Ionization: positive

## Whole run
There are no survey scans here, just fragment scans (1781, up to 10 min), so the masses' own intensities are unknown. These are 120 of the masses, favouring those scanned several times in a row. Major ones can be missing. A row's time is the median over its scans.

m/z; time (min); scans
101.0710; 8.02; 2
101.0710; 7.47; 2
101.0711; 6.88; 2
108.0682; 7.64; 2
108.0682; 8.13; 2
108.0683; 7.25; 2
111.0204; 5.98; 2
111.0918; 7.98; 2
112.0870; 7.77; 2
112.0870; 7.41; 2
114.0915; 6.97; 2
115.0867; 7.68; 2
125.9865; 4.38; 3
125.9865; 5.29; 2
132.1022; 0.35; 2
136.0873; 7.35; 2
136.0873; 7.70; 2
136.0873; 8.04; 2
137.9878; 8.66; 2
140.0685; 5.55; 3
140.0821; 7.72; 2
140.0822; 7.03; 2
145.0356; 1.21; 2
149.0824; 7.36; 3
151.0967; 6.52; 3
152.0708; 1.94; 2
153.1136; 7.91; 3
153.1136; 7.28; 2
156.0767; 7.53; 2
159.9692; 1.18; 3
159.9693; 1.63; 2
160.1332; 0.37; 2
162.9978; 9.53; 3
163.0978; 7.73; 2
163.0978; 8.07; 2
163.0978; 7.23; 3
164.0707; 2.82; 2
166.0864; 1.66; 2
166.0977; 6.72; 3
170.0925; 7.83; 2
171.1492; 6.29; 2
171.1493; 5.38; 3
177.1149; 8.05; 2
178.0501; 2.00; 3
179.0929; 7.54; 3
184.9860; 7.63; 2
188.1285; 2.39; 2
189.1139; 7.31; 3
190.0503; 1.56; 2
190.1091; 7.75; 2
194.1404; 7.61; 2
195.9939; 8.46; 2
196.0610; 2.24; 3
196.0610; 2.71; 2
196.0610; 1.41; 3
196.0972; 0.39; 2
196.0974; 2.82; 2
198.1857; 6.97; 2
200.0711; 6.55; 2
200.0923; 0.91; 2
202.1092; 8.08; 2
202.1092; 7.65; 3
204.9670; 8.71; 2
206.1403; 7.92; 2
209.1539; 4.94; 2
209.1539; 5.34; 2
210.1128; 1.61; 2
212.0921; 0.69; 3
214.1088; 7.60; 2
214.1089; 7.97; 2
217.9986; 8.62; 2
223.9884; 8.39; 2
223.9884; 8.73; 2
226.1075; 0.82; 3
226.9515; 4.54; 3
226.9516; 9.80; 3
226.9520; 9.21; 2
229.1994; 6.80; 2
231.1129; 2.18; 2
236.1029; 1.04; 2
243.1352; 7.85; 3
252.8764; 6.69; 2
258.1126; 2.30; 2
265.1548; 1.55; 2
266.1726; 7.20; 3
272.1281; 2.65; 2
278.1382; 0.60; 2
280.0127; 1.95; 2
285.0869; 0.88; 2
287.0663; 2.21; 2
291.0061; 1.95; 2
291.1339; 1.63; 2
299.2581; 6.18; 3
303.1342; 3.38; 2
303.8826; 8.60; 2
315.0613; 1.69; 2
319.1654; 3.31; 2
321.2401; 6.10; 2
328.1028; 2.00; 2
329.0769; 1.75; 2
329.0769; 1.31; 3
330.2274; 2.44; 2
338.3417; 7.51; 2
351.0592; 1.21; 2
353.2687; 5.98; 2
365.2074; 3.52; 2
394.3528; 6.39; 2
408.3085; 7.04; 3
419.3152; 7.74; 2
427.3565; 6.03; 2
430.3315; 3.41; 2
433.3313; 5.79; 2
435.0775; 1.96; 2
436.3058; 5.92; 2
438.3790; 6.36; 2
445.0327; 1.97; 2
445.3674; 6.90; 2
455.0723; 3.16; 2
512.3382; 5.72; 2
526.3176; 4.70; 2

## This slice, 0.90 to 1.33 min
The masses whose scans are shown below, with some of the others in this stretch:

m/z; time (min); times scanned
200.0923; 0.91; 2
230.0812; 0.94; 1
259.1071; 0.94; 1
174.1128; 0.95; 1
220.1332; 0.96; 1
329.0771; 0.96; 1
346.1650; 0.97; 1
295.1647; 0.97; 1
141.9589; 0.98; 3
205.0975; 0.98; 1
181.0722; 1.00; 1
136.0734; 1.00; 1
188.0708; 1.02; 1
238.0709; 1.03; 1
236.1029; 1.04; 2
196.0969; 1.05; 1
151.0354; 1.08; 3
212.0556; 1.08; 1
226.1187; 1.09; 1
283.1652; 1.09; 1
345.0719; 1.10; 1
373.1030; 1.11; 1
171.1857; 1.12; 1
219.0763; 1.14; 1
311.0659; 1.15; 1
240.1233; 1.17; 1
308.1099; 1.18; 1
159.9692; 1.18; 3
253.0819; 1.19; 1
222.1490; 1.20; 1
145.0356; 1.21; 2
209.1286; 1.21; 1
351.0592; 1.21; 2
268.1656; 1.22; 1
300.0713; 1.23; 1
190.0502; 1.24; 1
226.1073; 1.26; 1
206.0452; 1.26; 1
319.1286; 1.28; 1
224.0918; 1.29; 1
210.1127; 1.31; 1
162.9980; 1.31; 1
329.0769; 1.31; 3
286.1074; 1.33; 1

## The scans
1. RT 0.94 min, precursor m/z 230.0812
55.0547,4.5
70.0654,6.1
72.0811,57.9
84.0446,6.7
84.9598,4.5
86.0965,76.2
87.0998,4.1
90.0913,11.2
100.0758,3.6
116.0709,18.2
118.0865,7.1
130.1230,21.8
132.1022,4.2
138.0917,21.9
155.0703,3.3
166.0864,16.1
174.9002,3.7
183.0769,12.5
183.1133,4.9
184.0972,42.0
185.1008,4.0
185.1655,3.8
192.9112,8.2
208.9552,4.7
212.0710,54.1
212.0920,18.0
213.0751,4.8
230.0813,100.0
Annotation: Ion formula probably C13H12NO3+.

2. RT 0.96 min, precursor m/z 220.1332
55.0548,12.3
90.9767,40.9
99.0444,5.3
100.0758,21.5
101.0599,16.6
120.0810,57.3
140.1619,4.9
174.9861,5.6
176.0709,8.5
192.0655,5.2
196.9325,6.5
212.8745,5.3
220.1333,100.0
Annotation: The ion is C13H18NO2+.
Annotated peaks: 55.0548 = C4H7+ | 99.0444 = C5H7O2+ | 100.0758 = C5H10NO+ | 101.0599 = C5H9O2+ | 120.0810 = C8H10N+ | 176.0709 = C10H10NO2+ (C3H8 lost) | 220.1333 = C13H18NO2+ precursor

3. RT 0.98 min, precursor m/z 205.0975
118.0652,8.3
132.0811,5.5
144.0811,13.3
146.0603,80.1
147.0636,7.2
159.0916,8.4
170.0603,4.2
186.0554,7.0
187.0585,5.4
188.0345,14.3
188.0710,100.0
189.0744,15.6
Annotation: [M+H]+ of Tryptophan (C11H12N2O2); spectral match. NC(Cc1c[nH]c2ccccc12)C(=O)O The spectrum does not separate it from O=C(O)CNCc1c[nH]c2ccccc12.
Annotated peaks: 118.0652 = C8H8N+ (C3H5NO2 lost) | 132.0811 = C9H10N+ (C2H3NO2 lost) | 144.0811 = C10H10N+ (CH3NO2 lost) | 146.0603 = C9H8NO+ (C2H5NO lost) | 159.0916 = C10H11N2+ (CH2O2 lost) | 170.0603 = C11H8NO+ (H2O + NH3 lost) | 188.0710 = C11H10NO2+ (NH3 lost)

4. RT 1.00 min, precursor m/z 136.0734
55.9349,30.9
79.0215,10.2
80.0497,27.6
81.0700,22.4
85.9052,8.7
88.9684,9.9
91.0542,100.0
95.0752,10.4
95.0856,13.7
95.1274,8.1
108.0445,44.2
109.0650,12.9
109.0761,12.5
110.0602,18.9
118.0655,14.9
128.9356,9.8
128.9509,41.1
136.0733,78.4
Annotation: The ion is C8H10NO+.
Annotated peaks: 80.0497 = C5H6N+ (C3H4O lost) | 81.0700 = C6H9+ (C2HNO lost) | 91.0542 = C7H7+ (CH3NO lost) | 108.0445 = C6H6NO+ (C2H4 lost) | 109.0650 = C7H9O+ (HCN lost) | 110.0602 = C6H8NO+ (C2H2 lost) | 118.0655 = C8H8N+ (H2O lost)

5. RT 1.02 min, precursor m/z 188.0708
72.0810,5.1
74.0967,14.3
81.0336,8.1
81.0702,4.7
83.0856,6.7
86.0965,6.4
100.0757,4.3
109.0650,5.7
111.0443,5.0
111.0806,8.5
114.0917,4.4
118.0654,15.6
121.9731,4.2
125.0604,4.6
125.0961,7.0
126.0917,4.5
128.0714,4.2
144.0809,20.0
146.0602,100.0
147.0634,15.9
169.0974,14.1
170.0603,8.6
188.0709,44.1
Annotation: Appears at about the same time as scan 3, and the two masses fit one molecule, C11H12N2O2, as [M+H]+ there and [M+H-NH3]+ here. The ion is then C11H10NO2+.
Annotated peaks: 81.0336 = C5H5O+ | 111.0443 = C6H7O2+ (C5H3N lost) | 118.0654 = C8H8N+ (C3H2O2 lost) | 144.0809 = C10H10N+ (CO2 lost) | 146.0602 = C9H8NO+ (C2H2O lost) | 170.0603 = C11H8NO+ (H2O lost) | 188.0709 = C11H10NO2+ precursor

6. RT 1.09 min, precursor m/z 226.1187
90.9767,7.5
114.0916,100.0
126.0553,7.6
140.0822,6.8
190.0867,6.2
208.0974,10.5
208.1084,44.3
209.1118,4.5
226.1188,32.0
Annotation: C10H16N3O3+; most likely C10H15N3O3 as [M+H]+. No structure assigned.
Annotated peaks: 114.0916 = C6H12NO+ | 126.0553 = C6H8NO2+ | 140.0822 = C6H10N3O+ (C4H6O2 lost) | 208.1084 = C10H14N3O2+ (H2O lost) | 226.1188 = C10H16N3O3+ precursor

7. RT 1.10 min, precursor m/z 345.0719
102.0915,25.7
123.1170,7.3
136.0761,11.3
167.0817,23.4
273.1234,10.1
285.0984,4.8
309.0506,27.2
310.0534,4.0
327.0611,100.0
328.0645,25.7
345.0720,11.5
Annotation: Ion formula probably C16H13N2O7+.
Annotated peaks: 309.0506 = C16H9N2O5+ (2 H2O lost) | 327.0611 = C16H11N2O6+ (H2O lost) | 345.0720 = C16H13N2O7+ precursor

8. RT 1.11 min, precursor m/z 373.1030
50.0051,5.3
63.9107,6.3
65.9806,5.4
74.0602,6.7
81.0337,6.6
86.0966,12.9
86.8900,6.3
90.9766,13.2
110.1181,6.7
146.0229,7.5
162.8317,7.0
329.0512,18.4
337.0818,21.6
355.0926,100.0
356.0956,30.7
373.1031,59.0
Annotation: Neutral losses: H2O to 355.0926, 2 H2O to 337.0818. Low-mass fragments fit 86.0966 C5H12N+, 81.0337 C5H5O+, 74.0602 C3H8NO+.

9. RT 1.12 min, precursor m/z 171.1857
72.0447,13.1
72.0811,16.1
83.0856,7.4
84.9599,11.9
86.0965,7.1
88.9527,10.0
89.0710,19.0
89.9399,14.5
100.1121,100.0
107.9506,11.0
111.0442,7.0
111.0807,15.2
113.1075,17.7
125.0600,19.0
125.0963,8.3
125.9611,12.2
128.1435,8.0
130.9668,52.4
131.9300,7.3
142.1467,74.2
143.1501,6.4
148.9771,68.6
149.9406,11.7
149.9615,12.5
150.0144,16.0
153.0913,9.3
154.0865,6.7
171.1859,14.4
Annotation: The ion is C10H23N2+. This scan alone may not settle the call. Some main peaks are unassigned, so the spectrum may be mixed.

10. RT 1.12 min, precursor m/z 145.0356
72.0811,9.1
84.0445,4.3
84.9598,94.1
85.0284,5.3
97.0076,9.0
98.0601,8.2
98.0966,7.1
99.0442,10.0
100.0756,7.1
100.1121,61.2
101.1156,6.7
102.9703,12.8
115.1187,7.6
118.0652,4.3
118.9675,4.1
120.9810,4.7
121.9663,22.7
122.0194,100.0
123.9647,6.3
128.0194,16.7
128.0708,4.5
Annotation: Low-mass fragments fit 99.0442 C5H7O2+, 85.0284 C4H5O2+.

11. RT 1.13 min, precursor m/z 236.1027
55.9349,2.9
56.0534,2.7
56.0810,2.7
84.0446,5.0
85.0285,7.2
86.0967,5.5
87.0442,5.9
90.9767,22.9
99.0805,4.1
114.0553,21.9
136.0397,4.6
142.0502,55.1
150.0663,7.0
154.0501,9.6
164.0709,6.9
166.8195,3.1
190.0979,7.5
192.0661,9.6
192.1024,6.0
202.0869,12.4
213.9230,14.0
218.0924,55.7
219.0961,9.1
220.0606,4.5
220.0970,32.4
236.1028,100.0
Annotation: The ion is C11H14N3O3+. This scan alone may not settle the call.
Structure candidates for C11H13N3O3 [M+H]+, most likely first: 4-[(2-oxo-1,3-dihydrobenzimidazol-5-yl)amino]butanoic acid, O=C(O)CCCNc1ccc2[nH]c(=O)[nH]c2c1: 0.15 | other: 0.85
Annotated peaks: 84.0446 = C4H6NO+ | 85.0285 = C4H5O2+ | 87.0442 = C4H7O2+ | 99.0805 = C6H11O+ | 114.0553 = C5H8NO2+ | 136.0397 = C7H6NO2+ | 142.0502 = C6H8NO3+ (C5H6N2 lost) | 150.0663 = C7H8N3O+ (C4H6O2 lost) | 154.0501 = C7H8NO3+ (C4H6N2 lost) | 164.0709 = C9H10NO2+ (C2H4N2O lost) | 190.0979 = C10H12N3O+ (CH2O2 lost) | 192.0661 = C10H10NO3+ (CH4N2 lost) | 218.0924 = C11H12N3O2+ (H2O lost) | 236.1028 = C11H14N3O3+ precursor

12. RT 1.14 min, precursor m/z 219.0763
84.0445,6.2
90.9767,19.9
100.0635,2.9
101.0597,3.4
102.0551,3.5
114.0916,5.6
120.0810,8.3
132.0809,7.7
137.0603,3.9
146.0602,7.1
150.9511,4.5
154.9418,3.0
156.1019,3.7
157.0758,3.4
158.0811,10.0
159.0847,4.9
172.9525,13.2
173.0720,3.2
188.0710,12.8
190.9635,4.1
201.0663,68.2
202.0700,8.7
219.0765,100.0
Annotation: C11H11N2O3+; most likely C11H10N2O3 as [M+H]+. No structure assigned.
Annotated peaks: 84.0445 = C4H6NO+ | 120.0810 = C8H10N+ (C3HNO3 lost) | 132.0809 = C9H10N+ (C2HNO3 lost) | 137.0603 = C8H9O2+ (C3H2N2O lost) | 146.0602 = C9H8NO+ (C2H3NO2 lost) | 157.0758 = C10H9N2+ (CH2O3 lost) | 173.0720 = C10H9N2O+ (CH2O2 lost) | 201.0663 = C11H9N2O2+ (H2O lost) | 219.0765 = C11H11N2O3+ precursor

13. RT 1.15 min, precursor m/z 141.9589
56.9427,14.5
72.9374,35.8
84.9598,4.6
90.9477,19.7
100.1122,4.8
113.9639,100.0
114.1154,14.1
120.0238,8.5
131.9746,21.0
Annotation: Reads as inorganic or metal-containing ion.

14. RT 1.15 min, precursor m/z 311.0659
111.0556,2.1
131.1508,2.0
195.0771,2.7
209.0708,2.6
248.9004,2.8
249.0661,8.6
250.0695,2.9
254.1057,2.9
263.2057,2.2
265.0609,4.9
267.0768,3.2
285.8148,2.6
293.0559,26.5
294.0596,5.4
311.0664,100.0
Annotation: C16H11N2O5+; most likely C16H10N2O5 as [M+H]+. No structure assigned.
Annotated peaks: 209.0708 = C13H9N2O+ | 249.0661 = C15H9N2O2+ (CH2O3 lost) | 265.0609 = C15H9N2O3+ (CH2O2 lost) | 267.0768 = C15H11N2O3+ (CO2 lost) | 293.0559 = C16H9N2O4+ (H2O lost) | 311.0664 = C16H11N2O5+ precursor

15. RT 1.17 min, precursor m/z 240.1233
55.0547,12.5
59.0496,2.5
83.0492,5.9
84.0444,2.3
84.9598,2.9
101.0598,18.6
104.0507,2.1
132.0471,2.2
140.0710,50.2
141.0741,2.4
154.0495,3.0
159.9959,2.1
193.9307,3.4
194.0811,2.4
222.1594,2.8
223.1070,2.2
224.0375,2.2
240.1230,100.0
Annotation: The ion is C12H18NO4+.
Structure candidates for C12H17NO4 [M+H]+, most likely first: CCc1c(O)c(=O)ccn1CCCCC(=O)O (in silico): 0.17 | other: 0.83
Annotated peaks: 55.0547 = C4H7+ | 59.0496 = C3H7O+ | 83.0492 = C5H7O+ | 84.0444 = C4H6NO+ | 101.0598 = C5H9O2+ | 140.0710 = C7H10NO2+ | 154.0495 = C7H8NO3+ (C5H10O lost) | 194.0811 = C10H12NO3+ (C2H6O lost) | 240.1230 = C12H18NO4+ precursor

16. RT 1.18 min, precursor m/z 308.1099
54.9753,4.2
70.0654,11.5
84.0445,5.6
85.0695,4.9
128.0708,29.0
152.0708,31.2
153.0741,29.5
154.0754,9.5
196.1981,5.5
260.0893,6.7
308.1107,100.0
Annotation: Ion formula probably C13H19NNaO6+. Another ion of the same compound would help confirm this.
Annotated peaks: 70.0654 = C4H8N+ | 84.0445 = C4H6NO+ | 128.0708 = C6H10NO2+ | 152.0708 = C8H10NO2+ | 260.0893 = C12H15NNaO4+ (CH4O2 lost) | 308.1107 = C13H19NNaO6+ precursor

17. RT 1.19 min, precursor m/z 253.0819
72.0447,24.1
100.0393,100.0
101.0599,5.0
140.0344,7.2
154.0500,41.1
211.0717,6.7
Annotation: C11H13N2O5+; most likely C11H12N2O5 as [M+H]+. No structure assigned.
Structure candidates for C11H12N2O5 [M+H]+, most likely first: 5-[(2-acetamidoacetyl)amino]-2-hydroxybenzoic acid, CC(=O)NCC(=O)Nc1ccc(O)c(C(=O)O)c1: 0.25 | 2-[(2-acetamidoacetyl)amino]-5-hydroxybenzoic acid, CC(=O)NCC(=O)Nc1ccc(O)cc1C(=O)O: 0.04 | other: 0.71
Annotated peaks: 72.0447 = C3H6NO+ | 100.0393 = C4H6NO2+ | 101.0599 = C5H9O2+ | 140.0344 = C6H6NO3+ | 154.0500 = C7H8NO3+ (C4H5NO2 lost) | 211.0717 = C9H11N2O4+ (C2H2O lost)

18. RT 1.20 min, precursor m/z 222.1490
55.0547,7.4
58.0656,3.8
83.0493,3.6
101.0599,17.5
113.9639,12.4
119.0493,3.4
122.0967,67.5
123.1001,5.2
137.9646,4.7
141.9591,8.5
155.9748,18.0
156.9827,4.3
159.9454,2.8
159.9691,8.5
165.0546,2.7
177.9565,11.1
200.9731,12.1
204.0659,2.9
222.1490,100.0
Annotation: The ion is C13H20NO2+.
Annotated peaks: 55.0547 = C4H7+ | 58.0656 = C3H8N+ | 83.0493 = C5H7O+ | 101.0599 = C5H9O2+ | 119.0493 = C8H7O+ | 122.0967 = C8H12N+ | 222.1490 = C13H20NO2+ precursor

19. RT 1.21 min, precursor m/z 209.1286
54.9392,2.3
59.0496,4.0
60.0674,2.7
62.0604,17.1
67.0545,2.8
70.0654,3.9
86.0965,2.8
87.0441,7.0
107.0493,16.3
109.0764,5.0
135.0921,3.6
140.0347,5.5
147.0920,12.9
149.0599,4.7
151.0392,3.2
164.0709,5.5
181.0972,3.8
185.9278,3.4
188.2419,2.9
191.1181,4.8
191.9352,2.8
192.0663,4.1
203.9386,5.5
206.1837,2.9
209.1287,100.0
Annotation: The ion is C11H17N2O2+.
Annotated peaks: 59.0496 = C3H7O+ | 62.0604 = C2H8NO+ | 67.0545 = C5H7+ | 70.0654 = C4H8N+ | 86.0965 = C5H12N+ | 87.0441 = C4H7O2+ | 107.0493 = C7H7O+ | 109.0764 = C6H9N2+ | 135.0921 = C8H11N2+ (C3H6O2 lost) | 147.0920 = C9H11N2+ (C2H6O2 lost) | 149.0599 = C9H9O2+ (C2H8N2 lost) | 164.0709 = C9H10NO2+ (C2H7N lost) | 181.0972 = C9H13N2O2+ (C2H4 lost) | 191.1181 = C11H15N2O+ (H2O lost) | 209.1287 = C11H17N2O2+ precursor

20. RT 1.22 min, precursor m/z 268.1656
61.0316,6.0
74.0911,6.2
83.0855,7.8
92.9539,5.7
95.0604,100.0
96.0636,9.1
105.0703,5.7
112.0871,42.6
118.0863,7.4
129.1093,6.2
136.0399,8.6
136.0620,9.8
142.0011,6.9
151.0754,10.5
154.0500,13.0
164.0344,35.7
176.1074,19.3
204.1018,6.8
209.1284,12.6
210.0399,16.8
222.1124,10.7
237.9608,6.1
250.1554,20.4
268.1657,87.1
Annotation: C13H22N3O3+; most likely C13H21N3O3 as [M+H]+. No structure assigned.
Annotated peaks: 83.0855 = C6H11+ | 95.0604 = C5H7N2+ | 105.0703 = C8H9+ | 112.0871 = C5H10N3+ | 118.0863 = C5H12NO2+ | 136.0399 = C7H6NO2+ | 151.0754 = C9H11O2+ | 154.0500 = C7H8NO3+ | 176.1074 = C11H14NO+ (C2H8N2O2 lost) | 204.1018 = C12H14NO2+ | 209.1284 = C11H17N2O2+ (C2H5NO lost) | 222.1124 = C12H16NO3+ (CH6N2 lost) | 250.1554 = C13H20N3O2+ (H2O lost) | 268.1657 = C13H22N3O3+ precursor

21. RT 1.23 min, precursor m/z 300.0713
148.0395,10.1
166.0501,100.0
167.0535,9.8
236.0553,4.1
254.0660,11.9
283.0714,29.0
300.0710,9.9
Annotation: C12H14NO8+; most likely C12H13NO8 as [M+H]+. No structure assigned.
Annotated peaks: 148.0395 = C8H6NO2+ | 166.0501 = C8H8NO3+ | 236.0553 = C11H10NO5+ (CH2O2 + H2O lost) | 254.0660 = C11H12NO6+ (CH2O2 lost) | 300.0710 = C12H14NO8+ precursor

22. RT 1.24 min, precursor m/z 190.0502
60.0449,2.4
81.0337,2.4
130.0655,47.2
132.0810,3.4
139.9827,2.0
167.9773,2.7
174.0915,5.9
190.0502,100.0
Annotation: Ion formula probably C10H8NO3+. Another ion of the same compound would help confirm this.
Annotated peaks: 81.0337 = C5H5O+ | 190.0502 = C10H8NO3+ precursor

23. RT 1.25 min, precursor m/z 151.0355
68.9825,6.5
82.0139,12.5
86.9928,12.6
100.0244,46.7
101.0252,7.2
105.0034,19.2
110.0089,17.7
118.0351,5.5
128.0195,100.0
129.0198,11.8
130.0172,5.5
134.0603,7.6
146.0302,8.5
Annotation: Likely magnesium adduct ion: MgC5H7N2O2+.

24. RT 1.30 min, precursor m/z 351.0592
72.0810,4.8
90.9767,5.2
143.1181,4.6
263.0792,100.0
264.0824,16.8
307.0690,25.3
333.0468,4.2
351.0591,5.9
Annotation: C16H12N2NaO6+; most likely C16H12N2O6 as [M+Na]+. No structure assigned. Another ion of the same compound would help confirm this.
Annotated peaks: 263.0792 = C14H12N2NaO2+ (C2O4 lost) | 307.0690 = C15H12N2NaO4+ (CO2 lost) | 351.0591 = C16H12N2NaO6+ precursor

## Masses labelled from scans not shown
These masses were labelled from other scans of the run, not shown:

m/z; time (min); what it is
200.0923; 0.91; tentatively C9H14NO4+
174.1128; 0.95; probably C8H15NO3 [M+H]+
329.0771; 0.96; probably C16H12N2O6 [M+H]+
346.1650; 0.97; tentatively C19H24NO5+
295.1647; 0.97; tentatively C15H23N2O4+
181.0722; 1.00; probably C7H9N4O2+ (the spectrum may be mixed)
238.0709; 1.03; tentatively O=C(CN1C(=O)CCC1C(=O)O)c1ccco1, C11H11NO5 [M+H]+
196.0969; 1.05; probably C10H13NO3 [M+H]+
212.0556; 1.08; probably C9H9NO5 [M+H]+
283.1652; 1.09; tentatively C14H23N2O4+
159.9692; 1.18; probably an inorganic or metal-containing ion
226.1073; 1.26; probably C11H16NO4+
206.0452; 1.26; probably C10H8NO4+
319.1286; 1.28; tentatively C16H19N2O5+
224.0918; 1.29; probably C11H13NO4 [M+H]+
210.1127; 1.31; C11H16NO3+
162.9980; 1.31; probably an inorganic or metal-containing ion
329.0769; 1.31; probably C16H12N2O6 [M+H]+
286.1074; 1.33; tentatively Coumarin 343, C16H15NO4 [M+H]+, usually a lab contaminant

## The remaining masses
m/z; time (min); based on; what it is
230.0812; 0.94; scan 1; tentatively C13H12NO3+
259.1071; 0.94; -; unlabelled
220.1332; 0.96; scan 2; C13H18NO2+
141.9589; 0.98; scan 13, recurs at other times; probably an inorganic or metal-containing ion (perhaps background, or a peak's tail)
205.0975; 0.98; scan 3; putatively Tryptophan or an isomer, C11H12N2O2 [M+H]+
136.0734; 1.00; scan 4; C8H10NO+
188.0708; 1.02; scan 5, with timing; probably [M+H-NH3]+ of the molecule that gives 205.0975 (putatively Tryptophan or an isomer)
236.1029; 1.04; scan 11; probably C11H14N3O3+
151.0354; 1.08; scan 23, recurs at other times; probably a magnesium adduct ion (perhaps background, or a peak's tail)
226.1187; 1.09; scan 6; probably C10H15N3O3 [M+H]+
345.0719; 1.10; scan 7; tentatively C16H13N2O7+
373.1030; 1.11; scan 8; unlabelled
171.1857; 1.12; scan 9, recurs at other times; probably C10H23N2+ (the spectrum may be mixed) (perhaps background, or a peak's tail)
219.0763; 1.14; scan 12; probably C11H10N2O3 [M+H]+
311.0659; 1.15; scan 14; probably C16H10N2O5 [M+H]+
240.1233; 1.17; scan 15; C12H18NO4+
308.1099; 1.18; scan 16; tentatively C13H19NNaO6+
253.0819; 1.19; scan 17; probably C11H12N2O5 [M+H]+
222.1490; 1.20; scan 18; C13H20NO2+
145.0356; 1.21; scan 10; unlabelled
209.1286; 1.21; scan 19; C11H17N2O2+
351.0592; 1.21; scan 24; probably C16H12N2O6 [M+Na]+
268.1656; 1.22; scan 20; probably C13H21N3O3 [M+H]+
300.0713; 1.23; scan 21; probably C12H13NO8 [M+H]+
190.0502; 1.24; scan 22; tentatively C10H8NO3+

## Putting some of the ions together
- At 0.98 min, 2 masses probably come from one molecule, putatively Tryptophan or an isomer (C11H12N2O2): 205.0975 [M+H]+ and 188.0708 [M+H-NH3]+.